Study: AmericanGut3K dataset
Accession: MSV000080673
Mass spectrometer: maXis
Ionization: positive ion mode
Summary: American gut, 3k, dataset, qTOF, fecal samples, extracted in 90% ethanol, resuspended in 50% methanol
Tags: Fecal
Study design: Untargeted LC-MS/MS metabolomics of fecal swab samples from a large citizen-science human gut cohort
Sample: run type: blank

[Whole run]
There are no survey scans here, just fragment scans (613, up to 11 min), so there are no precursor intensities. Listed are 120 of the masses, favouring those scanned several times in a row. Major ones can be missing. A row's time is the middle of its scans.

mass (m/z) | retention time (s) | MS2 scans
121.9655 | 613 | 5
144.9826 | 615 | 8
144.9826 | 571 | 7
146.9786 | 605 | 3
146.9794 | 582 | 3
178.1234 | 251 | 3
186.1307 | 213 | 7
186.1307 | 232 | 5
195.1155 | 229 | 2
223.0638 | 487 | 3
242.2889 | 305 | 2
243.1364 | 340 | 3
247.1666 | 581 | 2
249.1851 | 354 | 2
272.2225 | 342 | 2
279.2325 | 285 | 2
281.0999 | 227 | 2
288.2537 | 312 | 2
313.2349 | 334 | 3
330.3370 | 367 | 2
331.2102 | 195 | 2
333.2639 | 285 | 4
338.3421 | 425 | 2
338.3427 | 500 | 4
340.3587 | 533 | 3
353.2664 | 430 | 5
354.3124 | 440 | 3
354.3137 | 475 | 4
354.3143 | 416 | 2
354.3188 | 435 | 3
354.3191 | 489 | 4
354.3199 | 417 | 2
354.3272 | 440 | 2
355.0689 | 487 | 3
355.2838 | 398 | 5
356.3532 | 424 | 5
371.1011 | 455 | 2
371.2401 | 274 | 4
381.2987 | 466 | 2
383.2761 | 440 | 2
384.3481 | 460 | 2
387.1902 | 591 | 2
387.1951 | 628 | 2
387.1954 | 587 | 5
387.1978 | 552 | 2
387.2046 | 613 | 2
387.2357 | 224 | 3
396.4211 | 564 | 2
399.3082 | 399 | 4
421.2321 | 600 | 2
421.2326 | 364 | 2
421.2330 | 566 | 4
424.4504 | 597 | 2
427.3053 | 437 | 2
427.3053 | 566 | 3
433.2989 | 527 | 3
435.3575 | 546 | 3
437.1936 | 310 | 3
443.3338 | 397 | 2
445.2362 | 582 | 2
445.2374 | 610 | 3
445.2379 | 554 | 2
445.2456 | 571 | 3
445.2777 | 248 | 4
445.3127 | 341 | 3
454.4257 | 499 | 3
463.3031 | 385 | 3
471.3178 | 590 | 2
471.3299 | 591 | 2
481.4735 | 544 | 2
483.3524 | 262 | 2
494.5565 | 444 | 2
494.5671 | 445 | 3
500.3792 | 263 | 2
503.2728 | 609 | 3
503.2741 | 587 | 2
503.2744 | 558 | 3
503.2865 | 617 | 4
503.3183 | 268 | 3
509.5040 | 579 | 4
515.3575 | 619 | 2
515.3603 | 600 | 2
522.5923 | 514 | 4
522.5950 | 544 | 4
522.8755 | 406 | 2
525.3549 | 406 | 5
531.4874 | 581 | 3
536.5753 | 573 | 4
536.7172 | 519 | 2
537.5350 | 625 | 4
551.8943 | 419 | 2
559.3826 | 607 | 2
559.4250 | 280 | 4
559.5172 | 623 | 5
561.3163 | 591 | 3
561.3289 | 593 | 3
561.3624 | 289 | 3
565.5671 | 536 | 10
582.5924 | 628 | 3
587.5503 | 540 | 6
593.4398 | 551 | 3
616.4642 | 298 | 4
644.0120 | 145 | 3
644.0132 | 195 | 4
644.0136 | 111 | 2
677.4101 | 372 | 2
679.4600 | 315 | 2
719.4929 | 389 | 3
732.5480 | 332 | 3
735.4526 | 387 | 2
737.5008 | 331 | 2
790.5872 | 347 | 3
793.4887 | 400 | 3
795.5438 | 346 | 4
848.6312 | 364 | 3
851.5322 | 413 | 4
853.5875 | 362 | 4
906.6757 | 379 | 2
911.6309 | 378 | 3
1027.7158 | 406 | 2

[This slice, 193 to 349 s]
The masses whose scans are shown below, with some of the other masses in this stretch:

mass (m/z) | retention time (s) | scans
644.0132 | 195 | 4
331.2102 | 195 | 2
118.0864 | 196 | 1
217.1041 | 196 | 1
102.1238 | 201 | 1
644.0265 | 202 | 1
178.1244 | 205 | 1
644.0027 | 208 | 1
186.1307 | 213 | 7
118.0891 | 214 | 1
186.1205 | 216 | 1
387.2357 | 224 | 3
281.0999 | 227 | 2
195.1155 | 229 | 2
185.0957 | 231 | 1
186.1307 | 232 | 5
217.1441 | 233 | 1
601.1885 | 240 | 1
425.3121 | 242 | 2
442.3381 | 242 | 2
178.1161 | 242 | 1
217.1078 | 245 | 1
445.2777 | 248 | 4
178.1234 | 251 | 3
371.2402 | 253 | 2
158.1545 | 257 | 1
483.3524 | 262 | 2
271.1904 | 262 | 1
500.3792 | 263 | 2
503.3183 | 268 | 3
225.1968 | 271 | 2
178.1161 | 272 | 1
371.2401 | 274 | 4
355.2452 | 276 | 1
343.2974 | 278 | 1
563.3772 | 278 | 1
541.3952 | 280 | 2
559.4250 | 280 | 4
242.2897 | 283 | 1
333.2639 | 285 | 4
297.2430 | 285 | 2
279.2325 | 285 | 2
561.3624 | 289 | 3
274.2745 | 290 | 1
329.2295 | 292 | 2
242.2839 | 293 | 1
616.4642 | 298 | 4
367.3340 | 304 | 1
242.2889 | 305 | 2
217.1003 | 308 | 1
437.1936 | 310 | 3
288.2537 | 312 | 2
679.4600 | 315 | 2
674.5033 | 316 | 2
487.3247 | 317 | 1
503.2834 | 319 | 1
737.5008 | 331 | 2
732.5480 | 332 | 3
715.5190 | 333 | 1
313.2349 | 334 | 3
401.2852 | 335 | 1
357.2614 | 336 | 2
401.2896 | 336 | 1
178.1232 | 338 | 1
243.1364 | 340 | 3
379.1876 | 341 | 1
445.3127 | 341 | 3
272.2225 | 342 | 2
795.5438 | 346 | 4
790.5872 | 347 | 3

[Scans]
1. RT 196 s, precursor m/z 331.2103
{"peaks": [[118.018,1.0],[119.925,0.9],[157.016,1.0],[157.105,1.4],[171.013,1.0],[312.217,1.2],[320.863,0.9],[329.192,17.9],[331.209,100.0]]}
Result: Formula candidates: C21H31OS+ 0.10.

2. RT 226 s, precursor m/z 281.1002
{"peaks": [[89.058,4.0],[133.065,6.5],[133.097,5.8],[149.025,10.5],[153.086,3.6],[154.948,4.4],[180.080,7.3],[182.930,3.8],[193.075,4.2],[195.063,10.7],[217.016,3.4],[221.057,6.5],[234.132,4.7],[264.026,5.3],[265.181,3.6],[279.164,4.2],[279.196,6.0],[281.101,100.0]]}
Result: Tentative composition C12H18NaO6+. A better scan would help confirm this.

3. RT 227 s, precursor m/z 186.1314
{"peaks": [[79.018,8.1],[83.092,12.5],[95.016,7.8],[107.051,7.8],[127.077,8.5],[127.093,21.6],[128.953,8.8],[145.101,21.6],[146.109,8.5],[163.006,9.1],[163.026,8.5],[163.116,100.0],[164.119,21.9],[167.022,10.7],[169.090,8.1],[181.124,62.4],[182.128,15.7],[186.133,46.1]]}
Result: No annotation.

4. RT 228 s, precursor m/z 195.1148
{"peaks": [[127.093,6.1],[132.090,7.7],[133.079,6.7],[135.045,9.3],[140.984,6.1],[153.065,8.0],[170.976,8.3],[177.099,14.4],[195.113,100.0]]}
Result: Tentative composition C8H20O3P+.

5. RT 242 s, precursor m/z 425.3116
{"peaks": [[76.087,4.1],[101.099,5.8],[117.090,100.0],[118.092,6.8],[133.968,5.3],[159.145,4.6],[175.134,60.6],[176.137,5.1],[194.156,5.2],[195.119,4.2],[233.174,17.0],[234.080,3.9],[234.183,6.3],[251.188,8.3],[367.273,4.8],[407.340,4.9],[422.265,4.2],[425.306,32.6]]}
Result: Likely PPG (7), CC(O)COC(C)COC(C)COC(C)COC(C)COC(C)COC(C)CO (C21H44O8, [M+H]+). A better scan would help confirm this. Estimated probability 0.76.
Candidates for C21H44O8 [M+H]+, with the chance of each: PPG (7), CC(O)COC(C)COC(C)COC(C)COC(C)COC(C)COC(C)CO 0.76; not listed 0.24
Assigned peaks: 425.306 precursor; 233.174 C12H25O4+; 117.090 C6H13O2+

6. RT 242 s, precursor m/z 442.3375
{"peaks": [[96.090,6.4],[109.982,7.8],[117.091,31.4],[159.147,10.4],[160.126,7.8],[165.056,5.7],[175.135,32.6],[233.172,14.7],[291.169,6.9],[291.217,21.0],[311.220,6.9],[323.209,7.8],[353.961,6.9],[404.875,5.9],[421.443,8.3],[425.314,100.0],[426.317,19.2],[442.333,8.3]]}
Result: Elutes with scan 5, and the two masses fit one molecule, C21H44O8, as [M+H]+ there and [M+NH4]+ here. The ion is then C21H48NO8+.

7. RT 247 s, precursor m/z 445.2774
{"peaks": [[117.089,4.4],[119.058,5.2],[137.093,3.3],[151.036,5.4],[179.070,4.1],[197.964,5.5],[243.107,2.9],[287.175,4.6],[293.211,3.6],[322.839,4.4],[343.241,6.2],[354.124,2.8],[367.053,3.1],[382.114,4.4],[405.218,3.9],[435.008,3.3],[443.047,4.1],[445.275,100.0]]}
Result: Tentative composition C21H42NaO8+. Another ion of the same compound would help confirm this.

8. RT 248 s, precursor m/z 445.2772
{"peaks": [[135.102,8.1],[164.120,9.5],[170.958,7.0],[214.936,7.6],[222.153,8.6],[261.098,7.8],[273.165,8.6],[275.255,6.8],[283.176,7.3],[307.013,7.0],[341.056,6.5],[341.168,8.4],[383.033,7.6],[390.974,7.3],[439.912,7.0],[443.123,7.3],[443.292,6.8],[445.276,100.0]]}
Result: Tentative composition C21H42NaO8+. Another ion of the same compound would help confirm this.

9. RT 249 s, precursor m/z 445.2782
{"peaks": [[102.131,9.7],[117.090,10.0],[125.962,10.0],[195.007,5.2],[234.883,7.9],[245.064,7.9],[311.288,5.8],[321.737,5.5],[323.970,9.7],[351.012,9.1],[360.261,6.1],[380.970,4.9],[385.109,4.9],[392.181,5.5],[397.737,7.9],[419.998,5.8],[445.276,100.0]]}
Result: Tentative composition C21H42NaO8+. Another ion of the same compound would help confirm this.

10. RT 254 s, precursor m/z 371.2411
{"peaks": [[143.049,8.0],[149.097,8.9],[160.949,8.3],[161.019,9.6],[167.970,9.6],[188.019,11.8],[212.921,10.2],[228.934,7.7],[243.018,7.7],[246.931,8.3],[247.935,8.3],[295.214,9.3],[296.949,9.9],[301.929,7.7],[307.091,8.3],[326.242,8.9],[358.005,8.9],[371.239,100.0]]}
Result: The ion is C18H36NaO6+. Another ion of the same compound would help confirm this.

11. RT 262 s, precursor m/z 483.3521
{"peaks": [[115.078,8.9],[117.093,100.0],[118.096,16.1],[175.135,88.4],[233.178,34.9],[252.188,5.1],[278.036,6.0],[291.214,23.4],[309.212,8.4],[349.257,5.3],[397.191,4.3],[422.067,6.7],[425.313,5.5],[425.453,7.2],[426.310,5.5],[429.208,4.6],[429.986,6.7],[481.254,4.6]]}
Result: The ion is C24H51O9+. A better scan would help confirm this. Some main peaks are unassigned, so the spectrum may be mixed.

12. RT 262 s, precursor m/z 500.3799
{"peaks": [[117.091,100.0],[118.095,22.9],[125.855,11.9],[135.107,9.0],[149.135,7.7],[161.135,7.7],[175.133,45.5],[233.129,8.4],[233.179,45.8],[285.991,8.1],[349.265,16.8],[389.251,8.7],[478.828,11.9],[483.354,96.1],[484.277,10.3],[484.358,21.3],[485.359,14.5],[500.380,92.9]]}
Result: Likely PPG (8), CC(O)COC(C)COC(C)COC(C)COC(C)COC(C)COC(C)COC(C)CO or a close isomer (C24H50O9, [M+NH4]+). A better scan would help confirm this. Estimated probability 0.70.
Candidates for C24H50O9 [M+NH4]+, with the chance of each: PPG (8), CC(O)COC(C)COC(C)COC(C)COC(C)COC(C)COC(C)COC(C)CO 0.33; not listed 0.67
Assigned peaks: 500.380 precursor; 483.354 C24H51O9+; 175.133 C9H19O3+; 117.091 C6H13O2+

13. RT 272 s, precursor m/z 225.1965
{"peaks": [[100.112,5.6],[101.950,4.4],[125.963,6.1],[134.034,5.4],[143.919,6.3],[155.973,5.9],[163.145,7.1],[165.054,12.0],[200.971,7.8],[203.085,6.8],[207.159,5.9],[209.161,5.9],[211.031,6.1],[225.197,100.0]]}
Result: The ion is C13H25N2O+. A better scan would help confirm this.

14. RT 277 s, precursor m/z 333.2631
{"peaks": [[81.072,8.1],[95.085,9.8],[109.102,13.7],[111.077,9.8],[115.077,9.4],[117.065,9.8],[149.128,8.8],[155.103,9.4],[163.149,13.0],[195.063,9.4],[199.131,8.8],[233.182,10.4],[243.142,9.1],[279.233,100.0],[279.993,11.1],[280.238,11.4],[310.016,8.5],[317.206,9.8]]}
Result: Likely formula C18H36O5 ([M+H]+, ion C18H37O5+).

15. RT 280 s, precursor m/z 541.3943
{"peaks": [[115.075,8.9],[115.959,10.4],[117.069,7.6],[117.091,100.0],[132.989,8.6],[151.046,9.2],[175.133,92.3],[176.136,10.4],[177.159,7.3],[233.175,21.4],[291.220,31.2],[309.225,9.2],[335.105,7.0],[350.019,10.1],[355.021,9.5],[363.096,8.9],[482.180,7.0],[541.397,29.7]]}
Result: Likely PPG (9), CC(O)COC(C)COC(C)COC(C)COC(C)COC(C)COC(C)COC(C)COC(C)CO (C27H56O10, [M+H]+). A better scan would help confirm this. Estimated probability 0.78.
Candidates for C27H56O10 [M+H]+, with the chance of each: PPG (9), CC(O)COC(C)COC(C)COC(C)COC(C)COC(C)COC(C)COC(C)COC(C)CO 0.78; not listed 0.22
Assigned peaks: 541.397 precursor; 309.225 C15H33O6+; 233.175 C12H25O4+; 175.133 C9H19O3+; 117.091 C6H13O2+; 117.069 C9H9+; 115.075 C6H11O2+

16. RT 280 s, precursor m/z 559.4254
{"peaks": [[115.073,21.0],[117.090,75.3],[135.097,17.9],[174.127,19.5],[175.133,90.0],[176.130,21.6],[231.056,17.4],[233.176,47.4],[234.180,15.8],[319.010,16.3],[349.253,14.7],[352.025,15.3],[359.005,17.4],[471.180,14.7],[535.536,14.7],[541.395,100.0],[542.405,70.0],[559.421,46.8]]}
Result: By mass alone: 174.127 C12H16N+.

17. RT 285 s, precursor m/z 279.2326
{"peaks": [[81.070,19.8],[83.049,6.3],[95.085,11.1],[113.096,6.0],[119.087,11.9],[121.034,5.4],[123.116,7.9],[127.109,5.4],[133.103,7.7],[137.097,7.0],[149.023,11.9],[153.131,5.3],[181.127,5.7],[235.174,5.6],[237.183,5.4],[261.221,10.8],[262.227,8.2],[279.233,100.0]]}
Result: Tentative composition C18H31O2+. Possibly formed in the source.

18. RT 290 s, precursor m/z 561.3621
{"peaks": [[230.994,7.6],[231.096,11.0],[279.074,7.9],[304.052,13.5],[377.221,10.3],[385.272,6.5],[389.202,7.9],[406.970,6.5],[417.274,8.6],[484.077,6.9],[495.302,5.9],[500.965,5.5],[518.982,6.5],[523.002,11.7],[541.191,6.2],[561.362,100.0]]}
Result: Tentative composition C27H54NaO10+. Another ion of the same compound would help confirm this.

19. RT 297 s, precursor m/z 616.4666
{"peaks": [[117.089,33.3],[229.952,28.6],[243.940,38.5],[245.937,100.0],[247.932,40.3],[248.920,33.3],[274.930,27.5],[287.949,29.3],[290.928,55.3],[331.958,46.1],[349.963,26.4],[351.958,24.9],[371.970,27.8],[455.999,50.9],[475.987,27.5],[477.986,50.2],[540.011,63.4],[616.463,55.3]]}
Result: Tentative composition C30H66NO11+. A better scan would help confirm this. Some main peaks are unassigned, so the spectrum may be mixed.

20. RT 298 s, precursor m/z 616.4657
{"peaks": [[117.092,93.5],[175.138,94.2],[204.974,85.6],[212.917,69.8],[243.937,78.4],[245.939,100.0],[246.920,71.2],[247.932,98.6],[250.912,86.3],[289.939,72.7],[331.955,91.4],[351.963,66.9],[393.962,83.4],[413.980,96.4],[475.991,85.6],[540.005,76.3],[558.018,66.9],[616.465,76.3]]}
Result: Tentative composition C30H66NO11+. A better scan would help confirm this. Some main peaks are unassigned, so the spectrum may be mixed.

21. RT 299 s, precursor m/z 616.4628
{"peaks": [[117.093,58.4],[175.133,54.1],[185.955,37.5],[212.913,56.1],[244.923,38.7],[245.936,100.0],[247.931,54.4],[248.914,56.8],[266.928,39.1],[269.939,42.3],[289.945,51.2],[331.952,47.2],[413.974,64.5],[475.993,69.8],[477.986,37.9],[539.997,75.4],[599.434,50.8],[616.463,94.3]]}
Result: Tentative composition C30H66NO11+. A better scan would help confirm this. Some main peaks are unassigned, so the spectrum may be mixed.

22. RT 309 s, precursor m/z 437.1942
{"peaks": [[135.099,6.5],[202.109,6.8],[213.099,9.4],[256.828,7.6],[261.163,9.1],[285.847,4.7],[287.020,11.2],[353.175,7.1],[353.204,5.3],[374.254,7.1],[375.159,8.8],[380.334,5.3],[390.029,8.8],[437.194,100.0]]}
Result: Tentative composition C24H30NaO6+. A better scan would help confirm this.

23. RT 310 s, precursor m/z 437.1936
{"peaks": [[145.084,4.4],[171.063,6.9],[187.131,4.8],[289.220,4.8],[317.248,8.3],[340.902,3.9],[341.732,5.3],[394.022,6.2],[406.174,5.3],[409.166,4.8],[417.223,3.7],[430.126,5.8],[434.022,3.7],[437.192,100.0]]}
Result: Tentative composition C24H30NaO6+. A better scan would help confirm this.

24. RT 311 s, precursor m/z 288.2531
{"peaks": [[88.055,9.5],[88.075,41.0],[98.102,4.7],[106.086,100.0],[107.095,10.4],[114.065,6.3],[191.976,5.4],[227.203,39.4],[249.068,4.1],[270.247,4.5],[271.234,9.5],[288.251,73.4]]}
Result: [M+H]+ of C16H33NO3; a weak lead is CCCCCCCCCCCCCNC(CO)C(=O)O or something close to it. A better scan would help confirm this. Estimated probability 0.69.
Candidates for C16H33NO3 [M+H]+, with the chance of each: CCCCCCCCCCCCCNC(CO)C(=O)O 0.09; 2-(dodecylamino)-4-hydroxybutanoic acid, CCCCCCCCCCCCNC(CCO)C(=O)O 0.06; not listed 0.85
Assigned peaks: 288.251 precursor; 106.086 C4H12NO2+; 88.075 C4H10NO+

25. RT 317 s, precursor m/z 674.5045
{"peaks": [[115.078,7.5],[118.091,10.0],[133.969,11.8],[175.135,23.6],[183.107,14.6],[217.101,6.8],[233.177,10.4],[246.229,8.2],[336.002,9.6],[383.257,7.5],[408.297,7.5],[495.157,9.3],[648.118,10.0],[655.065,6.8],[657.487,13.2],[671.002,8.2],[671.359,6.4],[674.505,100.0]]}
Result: The ion is C33H72NO12+. A better scan would help confirm this.

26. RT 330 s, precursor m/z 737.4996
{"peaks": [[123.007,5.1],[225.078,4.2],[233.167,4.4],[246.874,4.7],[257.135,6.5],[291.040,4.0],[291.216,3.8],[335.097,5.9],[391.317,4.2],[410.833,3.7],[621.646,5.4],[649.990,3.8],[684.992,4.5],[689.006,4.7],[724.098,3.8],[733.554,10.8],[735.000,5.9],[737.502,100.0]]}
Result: Tentative composition C36H74NaO13+. Another ion of the same compound would help confirm this.

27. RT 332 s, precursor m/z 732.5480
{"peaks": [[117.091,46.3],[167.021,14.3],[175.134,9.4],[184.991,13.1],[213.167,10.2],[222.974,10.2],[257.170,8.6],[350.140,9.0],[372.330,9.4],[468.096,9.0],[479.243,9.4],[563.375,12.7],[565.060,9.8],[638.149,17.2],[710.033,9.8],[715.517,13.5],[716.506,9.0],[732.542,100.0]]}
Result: Tentative composition C36H78NO13+.

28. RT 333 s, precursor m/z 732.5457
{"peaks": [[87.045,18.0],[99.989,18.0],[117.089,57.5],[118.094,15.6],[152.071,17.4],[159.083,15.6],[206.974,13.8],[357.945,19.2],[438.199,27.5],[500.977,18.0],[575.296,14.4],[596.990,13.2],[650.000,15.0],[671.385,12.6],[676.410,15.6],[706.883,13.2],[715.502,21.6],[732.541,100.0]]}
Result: Tentative composition C36H78NO13+. A better scan would help confirm this. Some main peaks are unassigned, so the spectrum may be mixed.

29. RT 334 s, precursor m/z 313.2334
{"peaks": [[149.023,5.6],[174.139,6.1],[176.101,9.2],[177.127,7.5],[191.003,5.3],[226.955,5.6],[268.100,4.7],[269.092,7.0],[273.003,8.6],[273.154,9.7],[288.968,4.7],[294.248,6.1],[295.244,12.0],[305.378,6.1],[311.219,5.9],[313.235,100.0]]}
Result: Tentative composition C16H34NaO4+. Another ion of the same compound would help confirm this.

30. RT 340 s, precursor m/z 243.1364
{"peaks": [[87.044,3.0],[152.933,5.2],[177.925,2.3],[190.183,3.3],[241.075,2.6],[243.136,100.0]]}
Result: Tentative composition C14H20NaO2+. A better scan would help confirm this.

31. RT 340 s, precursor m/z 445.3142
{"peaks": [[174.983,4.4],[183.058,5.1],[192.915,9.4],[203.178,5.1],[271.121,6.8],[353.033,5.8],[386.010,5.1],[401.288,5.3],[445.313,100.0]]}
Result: Tentative composition C22H46NaO7+. Another ion of the same compound would help confirm this.

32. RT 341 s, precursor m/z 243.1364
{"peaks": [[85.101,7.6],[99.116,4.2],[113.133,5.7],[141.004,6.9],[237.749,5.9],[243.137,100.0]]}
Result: Tentative composition C14H20NaO2+. A better scan would help confirm this. Estimated probability 0.77.
Assigned peaks: 243.137 precursor; 113.133 C8H17+; 99.116 C7H15+; 85.101 C6H13+

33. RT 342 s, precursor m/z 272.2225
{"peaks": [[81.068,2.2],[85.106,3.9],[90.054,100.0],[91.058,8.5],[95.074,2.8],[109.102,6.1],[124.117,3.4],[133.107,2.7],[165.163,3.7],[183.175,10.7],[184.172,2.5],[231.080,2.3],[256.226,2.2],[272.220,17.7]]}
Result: Likely formula C15H29NO3 ([M+H]+, ion C15H30NO3+). Estimated probability 0.76. Class: Carboxylic acids and derivatives. A better scan would help confirm this.
Assigned peaks: 272.220 precursor; 183.175 C12H23O+; 109.102 C8H13+; 90.054 C3H8NO2+

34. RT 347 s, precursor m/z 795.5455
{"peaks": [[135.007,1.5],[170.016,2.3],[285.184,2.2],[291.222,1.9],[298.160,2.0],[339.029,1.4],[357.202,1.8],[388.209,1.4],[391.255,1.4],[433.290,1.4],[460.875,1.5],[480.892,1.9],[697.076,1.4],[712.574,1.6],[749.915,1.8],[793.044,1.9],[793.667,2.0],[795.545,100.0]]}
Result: Tentative composition C39H80NaO14+. Another ion of the same compound would help confirm this.

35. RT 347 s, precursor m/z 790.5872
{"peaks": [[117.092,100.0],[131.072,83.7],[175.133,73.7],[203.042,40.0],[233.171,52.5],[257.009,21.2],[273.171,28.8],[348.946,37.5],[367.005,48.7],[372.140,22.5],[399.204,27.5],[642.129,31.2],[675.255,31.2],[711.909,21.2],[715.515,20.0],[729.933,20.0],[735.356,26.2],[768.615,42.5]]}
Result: Tentative composition C39H84NO14+. A better scan would help confirm this.

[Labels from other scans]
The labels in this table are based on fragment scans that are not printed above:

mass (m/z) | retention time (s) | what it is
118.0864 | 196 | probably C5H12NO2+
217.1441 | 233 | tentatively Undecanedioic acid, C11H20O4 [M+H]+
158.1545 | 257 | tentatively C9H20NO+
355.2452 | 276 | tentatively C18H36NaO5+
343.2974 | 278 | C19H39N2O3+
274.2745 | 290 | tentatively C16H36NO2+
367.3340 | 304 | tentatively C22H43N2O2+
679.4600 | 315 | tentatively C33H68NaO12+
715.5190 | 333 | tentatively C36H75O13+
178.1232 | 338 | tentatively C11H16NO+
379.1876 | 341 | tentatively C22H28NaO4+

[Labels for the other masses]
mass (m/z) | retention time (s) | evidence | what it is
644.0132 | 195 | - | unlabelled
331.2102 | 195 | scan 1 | unlabelled
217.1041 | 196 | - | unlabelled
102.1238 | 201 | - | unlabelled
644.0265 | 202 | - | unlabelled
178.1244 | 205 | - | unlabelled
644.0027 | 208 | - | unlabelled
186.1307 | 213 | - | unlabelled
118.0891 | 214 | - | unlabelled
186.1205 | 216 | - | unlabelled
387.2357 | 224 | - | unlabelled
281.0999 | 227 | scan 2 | tentatively C12H18NaO6+
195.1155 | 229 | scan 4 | tentatively C8H20O3P+
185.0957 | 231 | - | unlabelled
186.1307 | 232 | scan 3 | unlabelled
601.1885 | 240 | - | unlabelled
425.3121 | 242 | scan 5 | likely PPG (7), C21H44O8 [M+H]+, usually a lab contaminant
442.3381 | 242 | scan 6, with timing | probably [M+NH4]+ of the molecule that gives 425.3121 (likely PPG (7)), usually a lab contaminant
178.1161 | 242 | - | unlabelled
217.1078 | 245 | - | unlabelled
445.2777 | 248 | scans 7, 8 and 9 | tentatively C21H42NaO8+
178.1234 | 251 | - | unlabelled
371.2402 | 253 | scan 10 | probably C18H36NaO6+
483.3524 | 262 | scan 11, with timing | probably [M+H]+ of the molecule that gives 500.3792 (likely PPG (8) or an isomer), usually a lab contaminant
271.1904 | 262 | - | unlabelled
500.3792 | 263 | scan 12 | likely PPG (8) or an isomer, C24H50O9 [M+NH4]+, usually a lab contaminant
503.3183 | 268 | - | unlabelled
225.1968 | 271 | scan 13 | probably C13H25N2O+
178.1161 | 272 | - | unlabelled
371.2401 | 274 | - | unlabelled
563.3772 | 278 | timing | probably [M+Na]+ of the molecule that gives 541.3952 (likely PPG (9)), usually a lab contaminant
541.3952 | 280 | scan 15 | likely PPG (9), C27H56O10 [M+H]+, usually a lab contaminant
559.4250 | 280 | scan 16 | unlabelled
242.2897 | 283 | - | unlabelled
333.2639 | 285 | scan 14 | probably C18H36O5 [M+H]+
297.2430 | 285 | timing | probably [M+H-2H2O]+ of the molecule that gives 333.2639 (C18H36O5)
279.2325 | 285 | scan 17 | tentatively C18H31O2+
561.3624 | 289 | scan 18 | tentatively C27H54NaO10+
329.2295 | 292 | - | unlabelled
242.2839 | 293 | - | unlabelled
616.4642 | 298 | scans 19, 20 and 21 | tentatively C30H66NO11+ (the spectrum may be mixed)
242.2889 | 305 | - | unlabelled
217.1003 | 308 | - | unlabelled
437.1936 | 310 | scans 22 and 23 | tentatively C24H30NaO6+
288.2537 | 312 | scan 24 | tentatively CCCCCCCCCCCCCNC(CO)C(=O)O or an isomer, C16H33NO3 [M+H]+
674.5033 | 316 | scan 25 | probably C33H72NO12+
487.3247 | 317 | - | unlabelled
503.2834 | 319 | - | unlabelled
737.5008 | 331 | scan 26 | tentatively C36H74NaO13+
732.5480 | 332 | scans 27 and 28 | tentatively C36H78NO13+
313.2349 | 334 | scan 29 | tentatively C16H34NaO4+
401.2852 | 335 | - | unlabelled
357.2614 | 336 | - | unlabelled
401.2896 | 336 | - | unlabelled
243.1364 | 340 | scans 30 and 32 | tentatively C14H20NaO2+
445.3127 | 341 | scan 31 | tentatively C22H46NaO7+
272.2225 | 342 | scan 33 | probably C15H29NO3 [M+H]+
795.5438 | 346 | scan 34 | tentatively C39H80NaO14+
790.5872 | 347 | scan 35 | tentatively C39H84NO14+

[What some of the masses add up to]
- At 242 s, 2 masses probably come from one molecule, likely PPG (7) (C21H44O8), usually a lab contaminant: 425.3121 [M+H]+ and 442.3381 [M+NH4]+.
- At 263 s, 2 masses probably come from one molecule, likely PPG (8) or an isomer (C24H50O9), usually a lab contaminant: 500.3792 [M+NH4]+ and 483.3524 [M+H]+.
- At 280 s, 2 masses probably come from one molecule, likely PPG (9) (C27H56O10), usually a lab contaminant: 541.3952 [M+H]+ and 563.3772 [M+Na]+.
- At 285 s, 2 masses probably come from one molecule, C18H36O5: 333.2639 [M+H]+ and 297.2430 [M+H-2H2O]+.